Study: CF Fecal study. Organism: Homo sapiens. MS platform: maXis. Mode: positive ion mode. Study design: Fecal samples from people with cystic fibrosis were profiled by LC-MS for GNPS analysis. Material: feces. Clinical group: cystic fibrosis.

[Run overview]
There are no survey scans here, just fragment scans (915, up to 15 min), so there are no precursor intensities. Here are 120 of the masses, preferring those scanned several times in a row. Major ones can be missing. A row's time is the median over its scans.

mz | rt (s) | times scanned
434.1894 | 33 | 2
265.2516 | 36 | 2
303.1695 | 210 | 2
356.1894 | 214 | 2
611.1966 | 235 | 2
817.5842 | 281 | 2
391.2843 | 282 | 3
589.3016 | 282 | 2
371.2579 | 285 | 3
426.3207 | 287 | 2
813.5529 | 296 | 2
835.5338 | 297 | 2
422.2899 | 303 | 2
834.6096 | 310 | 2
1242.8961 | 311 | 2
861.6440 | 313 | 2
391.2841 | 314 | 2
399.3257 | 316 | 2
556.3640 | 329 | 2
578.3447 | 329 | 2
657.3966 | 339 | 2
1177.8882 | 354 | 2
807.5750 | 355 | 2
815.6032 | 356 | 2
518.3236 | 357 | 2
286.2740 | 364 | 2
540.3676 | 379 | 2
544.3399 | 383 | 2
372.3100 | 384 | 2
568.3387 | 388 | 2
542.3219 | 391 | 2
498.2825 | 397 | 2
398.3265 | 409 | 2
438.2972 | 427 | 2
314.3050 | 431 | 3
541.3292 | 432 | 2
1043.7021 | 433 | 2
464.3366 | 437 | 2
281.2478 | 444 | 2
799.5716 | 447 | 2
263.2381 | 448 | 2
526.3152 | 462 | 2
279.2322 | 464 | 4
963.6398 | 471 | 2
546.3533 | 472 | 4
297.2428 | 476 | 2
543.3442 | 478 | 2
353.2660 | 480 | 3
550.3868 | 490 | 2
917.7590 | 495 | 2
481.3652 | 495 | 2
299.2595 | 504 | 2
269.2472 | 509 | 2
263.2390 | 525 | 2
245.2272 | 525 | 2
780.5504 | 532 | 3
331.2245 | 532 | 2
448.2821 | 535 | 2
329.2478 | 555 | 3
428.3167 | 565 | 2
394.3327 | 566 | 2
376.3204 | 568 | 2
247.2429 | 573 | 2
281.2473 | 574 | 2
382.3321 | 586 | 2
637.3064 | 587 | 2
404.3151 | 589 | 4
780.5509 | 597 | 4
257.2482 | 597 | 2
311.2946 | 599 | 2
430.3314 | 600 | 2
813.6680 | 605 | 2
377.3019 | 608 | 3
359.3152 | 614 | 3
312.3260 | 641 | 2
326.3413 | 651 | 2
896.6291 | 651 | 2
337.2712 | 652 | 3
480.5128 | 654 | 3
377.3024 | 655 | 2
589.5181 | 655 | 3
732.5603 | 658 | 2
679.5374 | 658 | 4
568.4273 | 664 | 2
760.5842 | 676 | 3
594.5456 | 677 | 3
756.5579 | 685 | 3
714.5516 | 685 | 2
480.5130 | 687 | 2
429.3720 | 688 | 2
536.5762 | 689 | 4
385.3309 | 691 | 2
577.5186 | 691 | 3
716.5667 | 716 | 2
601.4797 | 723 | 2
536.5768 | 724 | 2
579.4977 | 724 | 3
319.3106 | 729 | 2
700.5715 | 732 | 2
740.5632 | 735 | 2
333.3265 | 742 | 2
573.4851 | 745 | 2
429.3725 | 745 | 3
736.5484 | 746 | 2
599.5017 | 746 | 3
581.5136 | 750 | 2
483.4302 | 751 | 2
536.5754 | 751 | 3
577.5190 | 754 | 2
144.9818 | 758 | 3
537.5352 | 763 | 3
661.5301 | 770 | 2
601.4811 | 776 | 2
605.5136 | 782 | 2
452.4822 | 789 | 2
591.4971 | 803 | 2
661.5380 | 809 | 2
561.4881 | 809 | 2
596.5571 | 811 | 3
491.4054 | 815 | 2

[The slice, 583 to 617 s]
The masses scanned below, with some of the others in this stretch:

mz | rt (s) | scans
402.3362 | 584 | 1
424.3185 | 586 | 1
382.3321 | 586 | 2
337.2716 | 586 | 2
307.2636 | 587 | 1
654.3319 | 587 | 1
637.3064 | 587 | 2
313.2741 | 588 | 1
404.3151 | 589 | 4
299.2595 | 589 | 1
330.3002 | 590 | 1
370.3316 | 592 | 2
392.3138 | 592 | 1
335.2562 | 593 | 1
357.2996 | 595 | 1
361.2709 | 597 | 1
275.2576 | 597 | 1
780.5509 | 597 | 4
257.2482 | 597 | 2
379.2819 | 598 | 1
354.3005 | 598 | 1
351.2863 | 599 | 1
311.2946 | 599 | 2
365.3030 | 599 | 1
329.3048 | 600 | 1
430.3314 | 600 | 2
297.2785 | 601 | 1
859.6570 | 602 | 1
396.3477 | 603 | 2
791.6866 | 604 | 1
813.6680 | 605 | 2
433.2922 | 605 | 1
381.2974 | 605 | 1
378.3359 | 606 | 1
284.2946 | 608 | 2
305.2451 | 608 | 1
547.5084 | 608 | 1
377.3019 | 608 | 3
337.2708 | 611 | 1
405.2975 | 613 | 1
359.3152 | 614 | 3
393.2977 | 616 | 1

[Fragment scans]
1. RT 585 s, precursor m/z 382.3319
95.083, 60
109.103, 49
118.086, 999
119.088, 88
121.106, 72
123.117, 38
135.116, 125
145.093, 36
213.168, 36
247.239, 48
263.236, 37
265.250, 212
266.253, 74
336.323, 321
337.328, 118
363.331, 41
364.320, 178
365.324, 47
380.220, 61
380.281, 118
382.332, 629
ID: Probably FA 18:1 amide of valine, C23H43NO3, as [M+H]+. A better scan would help confirm this. Estimated probability 0.70.
Peak assignments:
118.086 = C5H12NO2+
364.320 = C23H42NO2+ (H2O lost)
382.332 = C23H44NO3+ (precursor)

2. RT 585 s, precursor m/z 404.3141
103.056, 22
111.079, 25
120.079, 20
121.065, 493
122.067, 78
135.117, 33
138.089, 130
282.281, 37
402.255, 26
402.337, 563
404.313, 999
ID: Comes out with scan 1, and together they fit one molecule, C23H43NO3, as [M+H]+ there and [M+Na]+ here. From this scan alone: Ion formula probably C25H42NO3+. A better scan would help confirm this.

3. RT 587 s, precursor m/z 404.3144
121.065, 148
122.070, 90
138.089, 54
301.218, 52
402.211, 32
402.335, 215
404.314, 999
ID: Comes out with scan 1, and together they fit one molecule, C23H43NO3, as [M+H]+ there and [M+Na]+ here. Without that clue: Ion formula probably C25H42NO3+. A better scan would help confirm this.

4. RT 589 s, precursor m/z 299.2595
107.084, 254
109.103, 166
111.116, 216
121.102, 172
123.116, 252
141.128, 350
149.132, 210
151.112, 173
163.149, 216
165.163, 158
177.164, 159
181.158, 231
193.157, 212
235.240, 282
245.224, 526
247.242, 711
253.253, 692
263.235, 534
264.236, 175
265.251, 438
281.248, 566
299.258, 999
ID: Ion formula C18H35O3+; adduct and structure open.

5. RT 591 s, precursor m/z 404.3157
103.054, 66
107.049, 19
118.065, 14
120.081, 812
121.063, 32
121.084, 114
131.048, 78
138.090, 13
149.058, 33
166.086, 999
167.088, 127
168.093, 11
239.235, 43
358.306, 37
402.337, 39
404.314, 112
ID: Elutes with scan 1, and the two masses fit one molecule, C23H43NO3, as [M+H]+ there and [M+Na]+ here. From this scan alone: Likely Phe-C16:0, CCCCCCCCCCCCCCCC(=O)NC(Cc1ccccc1)C(=O)O or a close isomer (C25H41NO3, [M+H]+). Estimated probability 0.89.
Peak assignments:
103.054 = C8H7+
120.081 = C8H10N+
131.048 = C9H7O+
166.086 = C9H12NO2+
404.314 = C25H42NO3+ (precursor)

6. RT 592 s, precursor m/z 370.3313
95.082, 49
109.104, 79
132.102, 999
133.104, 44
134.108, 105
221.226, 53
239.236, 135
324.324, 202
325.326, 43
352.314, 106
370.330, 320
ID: [M+H]+ of C22H43NO3; a weak lead is Leu-C16:0, CCCCCCCCCCCCCCCC(=O)NC(CC(C)C)C(=O)O or something close to it. Estimated probability 0.60.
Chance of each structure for C22H43NO3 [M+H]+:
0.36 Leu-C16:0, CCCCCCCCCCCCCCCC(=O)NC(CC(C)C)C(=O)O
0.07 N-Palmitoyl isoleucine, CCCCCCCCCCCCCCCC(=O)NC(C(=O)O)C(C)CC
0.57 not listed
Peak assignments:
132.102 = C6H14NO2+
221.226 = C16H29+ (C6H15NO3 lost)
239.236 = C16H31O+ (C6H13NO2 lost)
324.324 = C21H42NO+ (CH2O2 lost)
370.330 = C22H44NO3+ (precursor)

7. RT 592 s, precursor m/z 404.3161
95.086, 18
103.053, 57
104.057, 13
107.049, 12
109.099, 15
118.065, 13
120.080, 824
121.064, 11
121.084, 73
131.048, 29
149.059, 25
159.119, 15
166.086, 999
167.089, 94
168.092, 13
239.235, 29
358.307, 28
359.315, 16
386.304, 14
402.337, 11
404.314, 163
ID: Comes out with scan 1, and the two masses fit one molecule, C23H43NO3, as [M+H]+ there and [M+Na]+ here. From this scan alone: Likely Phe-C16:0, CCCCCCCCCCCCCCCC(=O)NC(Cc1ccccc1)C(=O)O or a close isomer (C25H41NO3, [M+H]+). Estimated probability 0.89. Likely class: Carboxylic acids and derivatives.
Peak assignments:
103.053 = C8H7+
120.080 = C8H10N+
166.086 = C9H12NO2+
404.314 = C25H42NO3+ (precursor)

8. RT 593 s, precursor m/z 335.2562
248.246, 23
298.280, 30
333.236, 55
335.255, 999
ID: Ion formula C19H36NaO3+; adduct and structure open. This ion alone may not settle the call.

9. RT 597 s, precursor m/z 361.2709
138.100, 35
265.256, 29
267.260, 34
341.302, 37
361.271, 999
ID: Ion formula C21H38NaO3+; adduct and structure open. This ion alone may not settle the call.

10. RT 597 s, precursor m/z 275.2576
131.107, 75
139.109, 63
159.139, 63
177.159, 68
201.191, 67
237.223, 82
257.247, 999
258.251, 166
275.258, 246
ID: Ion formula C16H35O3+; adduct and structure open. A better scan would help confirm this. Estimated probability 0.91.
Peak assignments:
131.107 = C7H15O2+ (C9H20O lost)
257.247 = C16H33O2+ (H2O lost)
275.258 = C16H35O3+ (precursor)

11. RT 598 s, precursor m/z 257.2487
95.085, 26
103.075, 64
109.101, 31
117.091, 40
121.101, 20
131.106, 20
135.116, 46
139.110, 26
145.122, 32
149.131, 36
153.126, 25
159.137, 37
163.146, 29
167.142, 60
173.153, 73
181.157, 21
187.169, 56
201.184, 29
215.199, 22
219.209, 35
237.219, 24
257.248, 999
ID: Ion formula probably C16H33O2+. Estimated probability 0.80.
Chance of each structure for C16H32O2 [M+H]+:
0.18 Methyl pentadecanoate, CCCCCCCCCCCCCCC(=O)OC
0.82 not listed
Peak assignments:
95.085 = C7H11+
103.075 = C5H11O2+ (C11H22 lost)
109.101 = C8H13+
117.091 = C6H13O2+ (C10H20 lost)
121.101 = C9H13+
131.106 = C7H15O2+ (C9H18 lost)
135.116 = C10H15+
145.122 = C8H17O2+ (C8H16 lost)
173.153 = C10H21O2+ (C6H12 lost)
187.169 = C11H23O2+ (C5H10 lost)
201.184 = C12H25O2+ (C4H8 lost)
257.248 = C16H33O2+ (precursor)

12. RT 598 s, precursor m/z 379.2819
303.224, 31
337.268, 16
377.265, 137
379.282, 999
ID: Ion formula C21H40NaO4+; adduct and structure open. A better scan would help confirm this.

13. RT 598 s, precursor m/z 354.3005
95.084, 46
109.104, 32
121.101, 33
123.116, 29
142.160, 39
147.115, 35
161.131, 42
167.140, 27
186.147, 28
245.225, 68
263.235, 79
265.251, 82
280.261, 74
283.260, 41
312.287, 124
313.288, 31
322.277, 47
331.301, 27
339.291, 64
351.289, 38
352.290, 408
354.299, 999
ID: Ion formula C21H40NO3+; adduct and structure open. A better scan would help confirm this.

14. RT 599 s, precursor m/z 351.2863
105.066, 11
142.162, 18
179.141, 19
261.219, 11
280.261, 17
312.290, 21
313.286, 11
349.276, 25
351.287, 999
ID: Ion formula C20H40NaO3+; adduct and structure open. This ion alone may not settle the call.

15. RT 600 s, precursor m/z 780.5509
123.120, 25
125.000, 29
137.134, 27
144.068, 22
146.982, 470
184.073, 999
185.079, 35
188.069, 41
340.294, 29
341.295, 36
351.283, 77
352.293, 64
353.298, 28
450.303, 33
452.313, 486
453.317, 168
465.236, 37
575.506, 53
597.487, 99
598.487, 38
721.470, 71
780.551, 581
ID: Ion C44H79NO8P+, likely [M+H]+ of C44H78NO8P; structure open. Estimated probability 0.76.
Peak assignments:
184.073 = C5H15NO4P+
452.313 = C22H47NO6P+
780.551 = C44H79NO8P+ (precursor)

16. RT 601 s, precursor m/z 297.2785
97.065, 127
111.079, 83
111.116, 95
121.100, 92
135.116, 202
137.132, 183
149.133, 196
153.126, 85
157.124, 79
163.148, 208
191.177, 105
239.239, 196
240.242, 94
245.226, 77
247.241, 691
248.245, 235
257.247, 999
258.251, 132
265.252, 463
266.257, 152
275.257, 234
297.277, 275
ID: A weak lead: FA 18:1 methyl ester, C19H36O2, [M+H]+. Estimated probability 0.63.
Peak assignments:
97.065 = C6H9O+
111.116 = C8H15+ (C11H22O2 lost)
135.116 = C10H15+
137.132 = C10H17+ (C9H20O2 lost)
149.133 = C11H17+
153.126 = C10H17O+ (C9H20O lost)
163.148 = C12H19+
245.226 = C18H29+
247.241 = C18H31+
257.247 = C16H33O2+ (C3H4 lost)
265.252 = C18H33O+ (CH4O lost)
297.277 = C19H37O2+ (precursor)

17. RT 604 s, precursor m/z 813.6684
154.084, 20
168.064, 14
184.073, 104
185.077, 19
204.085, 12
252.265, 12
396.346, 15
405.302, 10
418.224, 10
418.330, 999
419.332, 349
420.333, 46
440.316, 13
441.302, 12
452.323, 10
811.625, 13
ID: A weak lead: FA 18:1 amide of leucine, C24H45NO3, [2M+Na]+. This ion alone may not settle the call. Estimated probability 0.67.

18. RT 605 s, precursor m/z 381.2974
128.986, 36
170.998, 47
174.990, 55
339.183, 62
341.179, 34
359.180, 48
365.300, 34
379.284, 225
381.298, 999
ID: Ion formula probably C21H42NaO4+. A better scan would help confirm this.

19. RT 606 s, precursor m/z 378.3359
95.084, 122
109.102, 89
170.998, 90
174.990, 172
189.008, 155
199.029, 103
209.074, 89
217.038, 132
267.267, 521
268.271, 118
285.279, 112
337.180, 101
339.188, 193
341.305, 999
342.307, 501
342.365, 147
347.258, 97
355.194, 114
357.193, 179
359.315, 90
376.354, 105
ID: Elutes with scan 17, and the two masses fit one molecule, C24H45NO3, as [2M+Na]+ there and [M+H-H2O]+ here. The ion is then C24H44NO2+.

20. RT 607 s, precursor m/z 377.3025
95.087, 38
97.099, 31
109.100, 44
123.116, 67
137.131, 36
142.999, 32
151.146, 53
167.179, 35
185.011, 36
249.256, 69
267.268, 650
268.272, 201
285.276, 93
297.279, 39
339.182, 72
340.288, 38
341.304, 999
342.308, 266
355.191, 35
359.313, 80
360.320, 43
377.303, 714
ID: Ion formula probably C22H42NaO3+. This ion alone may not settle the call. Estimated probability 0.71.
Peak assignments:
109.100 = C8H13+
123.116 = C9H15+
267.268 = C18H35O+ (C4H7NaO2 lost)
341.304 = C21H41O3+ (CHNa lost)
377.303 = C22H42NaO3+ (precursor)

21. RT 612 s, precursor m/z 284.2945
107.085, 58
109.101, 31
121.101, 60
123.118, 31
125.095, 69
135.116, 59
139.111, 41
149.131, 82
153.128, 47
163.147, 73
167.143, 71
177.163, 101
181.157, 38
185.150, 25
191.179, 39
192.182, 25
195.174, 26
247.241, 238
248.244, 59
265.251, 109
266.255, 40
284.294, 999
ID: Ion formula C18H38NO+; adduct and structure open.

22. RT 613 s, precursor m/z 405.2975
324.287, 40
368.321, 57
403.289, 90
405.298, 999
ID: Ion formula probably C23H42NaO4+. This ion alone may not settle the call.

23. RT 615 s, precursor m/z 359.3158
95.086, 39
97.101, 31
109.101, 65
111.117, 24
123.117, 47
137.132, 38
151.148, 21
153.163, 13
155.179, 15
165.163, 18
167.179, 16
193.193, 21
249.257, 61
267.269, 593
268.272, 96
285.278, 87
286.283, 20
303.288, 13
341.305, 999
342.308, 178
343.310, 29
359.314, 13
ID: Probably MG 18:0, C21H42O4, as [M+H]+. Estimated probability 0.75.
Peak assignments:
109.101 = C8H13+
123.117 = C9H15+
249.257 = C18H33+
267.269 = C18H35O+ (C3H8O3 lost)
285.278 = C18H37O2+ (C3H6O2 lost)
341.305 = C21H41O3+ (H2O lost)
359.314 = C21H43O4+ (precursor)

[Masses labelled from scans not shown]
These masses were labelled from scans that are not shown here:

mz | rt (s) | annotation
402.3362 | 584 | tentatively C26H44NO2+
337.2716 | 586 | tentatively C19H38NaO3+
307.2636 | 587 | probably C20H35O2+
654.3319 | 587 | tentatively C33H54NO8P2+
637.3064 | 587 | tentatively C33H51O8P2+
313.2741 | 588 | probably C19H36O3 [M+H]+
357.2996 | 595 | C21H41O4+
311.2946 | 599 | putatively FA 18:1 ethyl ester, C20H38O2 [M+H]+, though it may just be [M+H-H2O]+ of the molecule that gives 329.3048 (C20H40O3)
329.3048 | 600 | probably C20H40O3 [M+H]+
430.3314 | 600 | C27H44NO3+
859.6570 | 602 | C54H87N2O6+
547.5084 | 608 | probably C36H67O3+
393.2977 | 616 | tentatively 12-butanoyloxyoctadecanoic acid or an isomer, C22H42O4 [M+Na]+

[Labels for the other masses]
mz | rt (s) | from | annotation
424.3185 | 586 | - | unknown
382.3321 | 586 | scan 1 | likely FA 18:1 amide of valine, C23H43NO3 [M+H]+
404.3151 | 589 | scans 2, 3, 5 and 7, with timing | likely Phe-C16:0 or an isomer, C25H41NO3 [M+H]+, though it may just be [M+Na]+ of the molecule that gives 382.3321 (likely FA 18:1 amide of valine)
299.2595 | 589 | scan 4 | probably C18H35O3+
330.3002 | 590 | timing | probably [M+NH4]+ of the molecule that gives 313.2741 (C19H36O3)
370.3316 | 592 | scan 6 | tentatively Leu-C16:0 or an isomer, C22H43NO3 [M+H]+
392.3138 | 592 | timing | probably [M+Na]+ of the molecule that gives 370.3316 (tentatively Leu-C16:0 or an isomer)
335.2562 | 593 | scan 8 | probably C19H36NaO3+
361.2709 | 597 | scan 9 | probably C21H38NaO3+
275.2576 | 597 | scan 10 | probably C16H35O3+
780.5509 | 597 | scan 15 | probably C44H78NO8P [M+H]+
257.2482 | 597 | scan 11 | tentatively C16H33O2+
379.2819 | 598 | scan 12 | probably C21H40NaO4+
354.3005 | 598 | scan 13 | probably C21H40NO3+
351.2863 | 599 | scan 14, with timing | probably [M+Na]+ of the molecule that gives 329.3048 (C20H40O3)
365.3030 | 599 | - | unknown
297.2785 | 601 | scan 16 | tentatively FA 18:1 methyl ester, C19H36O2 [M+H]+
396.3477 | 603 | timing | probably [M+H]+ of the molecule that gives 813.6680 (tentatively FA 18:1 amide of leucine)
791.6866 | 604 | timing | probably [2M+H]+ of the molecule that gives 813.6680 (tentatively FA 18:1 amide of leucine)
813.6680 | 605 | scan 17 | tentatively FA 18:1 amide of leucine, C24H45NO3 [2M+Na]+
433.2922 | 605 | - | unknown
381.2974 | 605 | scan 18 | tentatively C21H42NaO4+
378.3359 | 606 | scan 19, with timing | probably [M+H-H2O]+ of the molecule that gives 813.6680 (tentatively FA 18:1 amide of leucine)
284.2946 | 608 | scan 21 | probably C18H38NO+
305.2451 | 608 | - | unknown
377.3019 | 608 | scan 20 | tentatively C22H42NaO3+
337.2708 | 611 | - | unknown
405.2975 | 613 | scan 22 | tentatively C23H42NaO4+
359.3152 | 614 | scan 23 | likely MG 18:0, C21H42O4 [M+H]+

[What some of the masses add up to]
- At 588 s, 2 masses probably come from one molecule, C19H36O3: 313.2741 [M+H]+ and 330.3002 [M+NH4]+.
- At 592 s, 2 masses probably come from one molecule, tentatively Leu-C16:0 or an isomer (C22H43NO3): 370.3316 [M+H]+ and 392.3138 [M+Na]+.
- At 600 s, 2 masses probably come from one molecule, C20H40O3: 329.3048 [M+H]+ and 351.2863 [M+Na]+.
- At 605 s, 4 masses probably come from one molecule, tentatively FA 18:1 amide of leucine (C24H45NO3): 813.6680 [2M+Na]+, 396.3477 [M+H]+, 378.3359 [M+H-H2O]+ and 791.6866 [2M+H]+.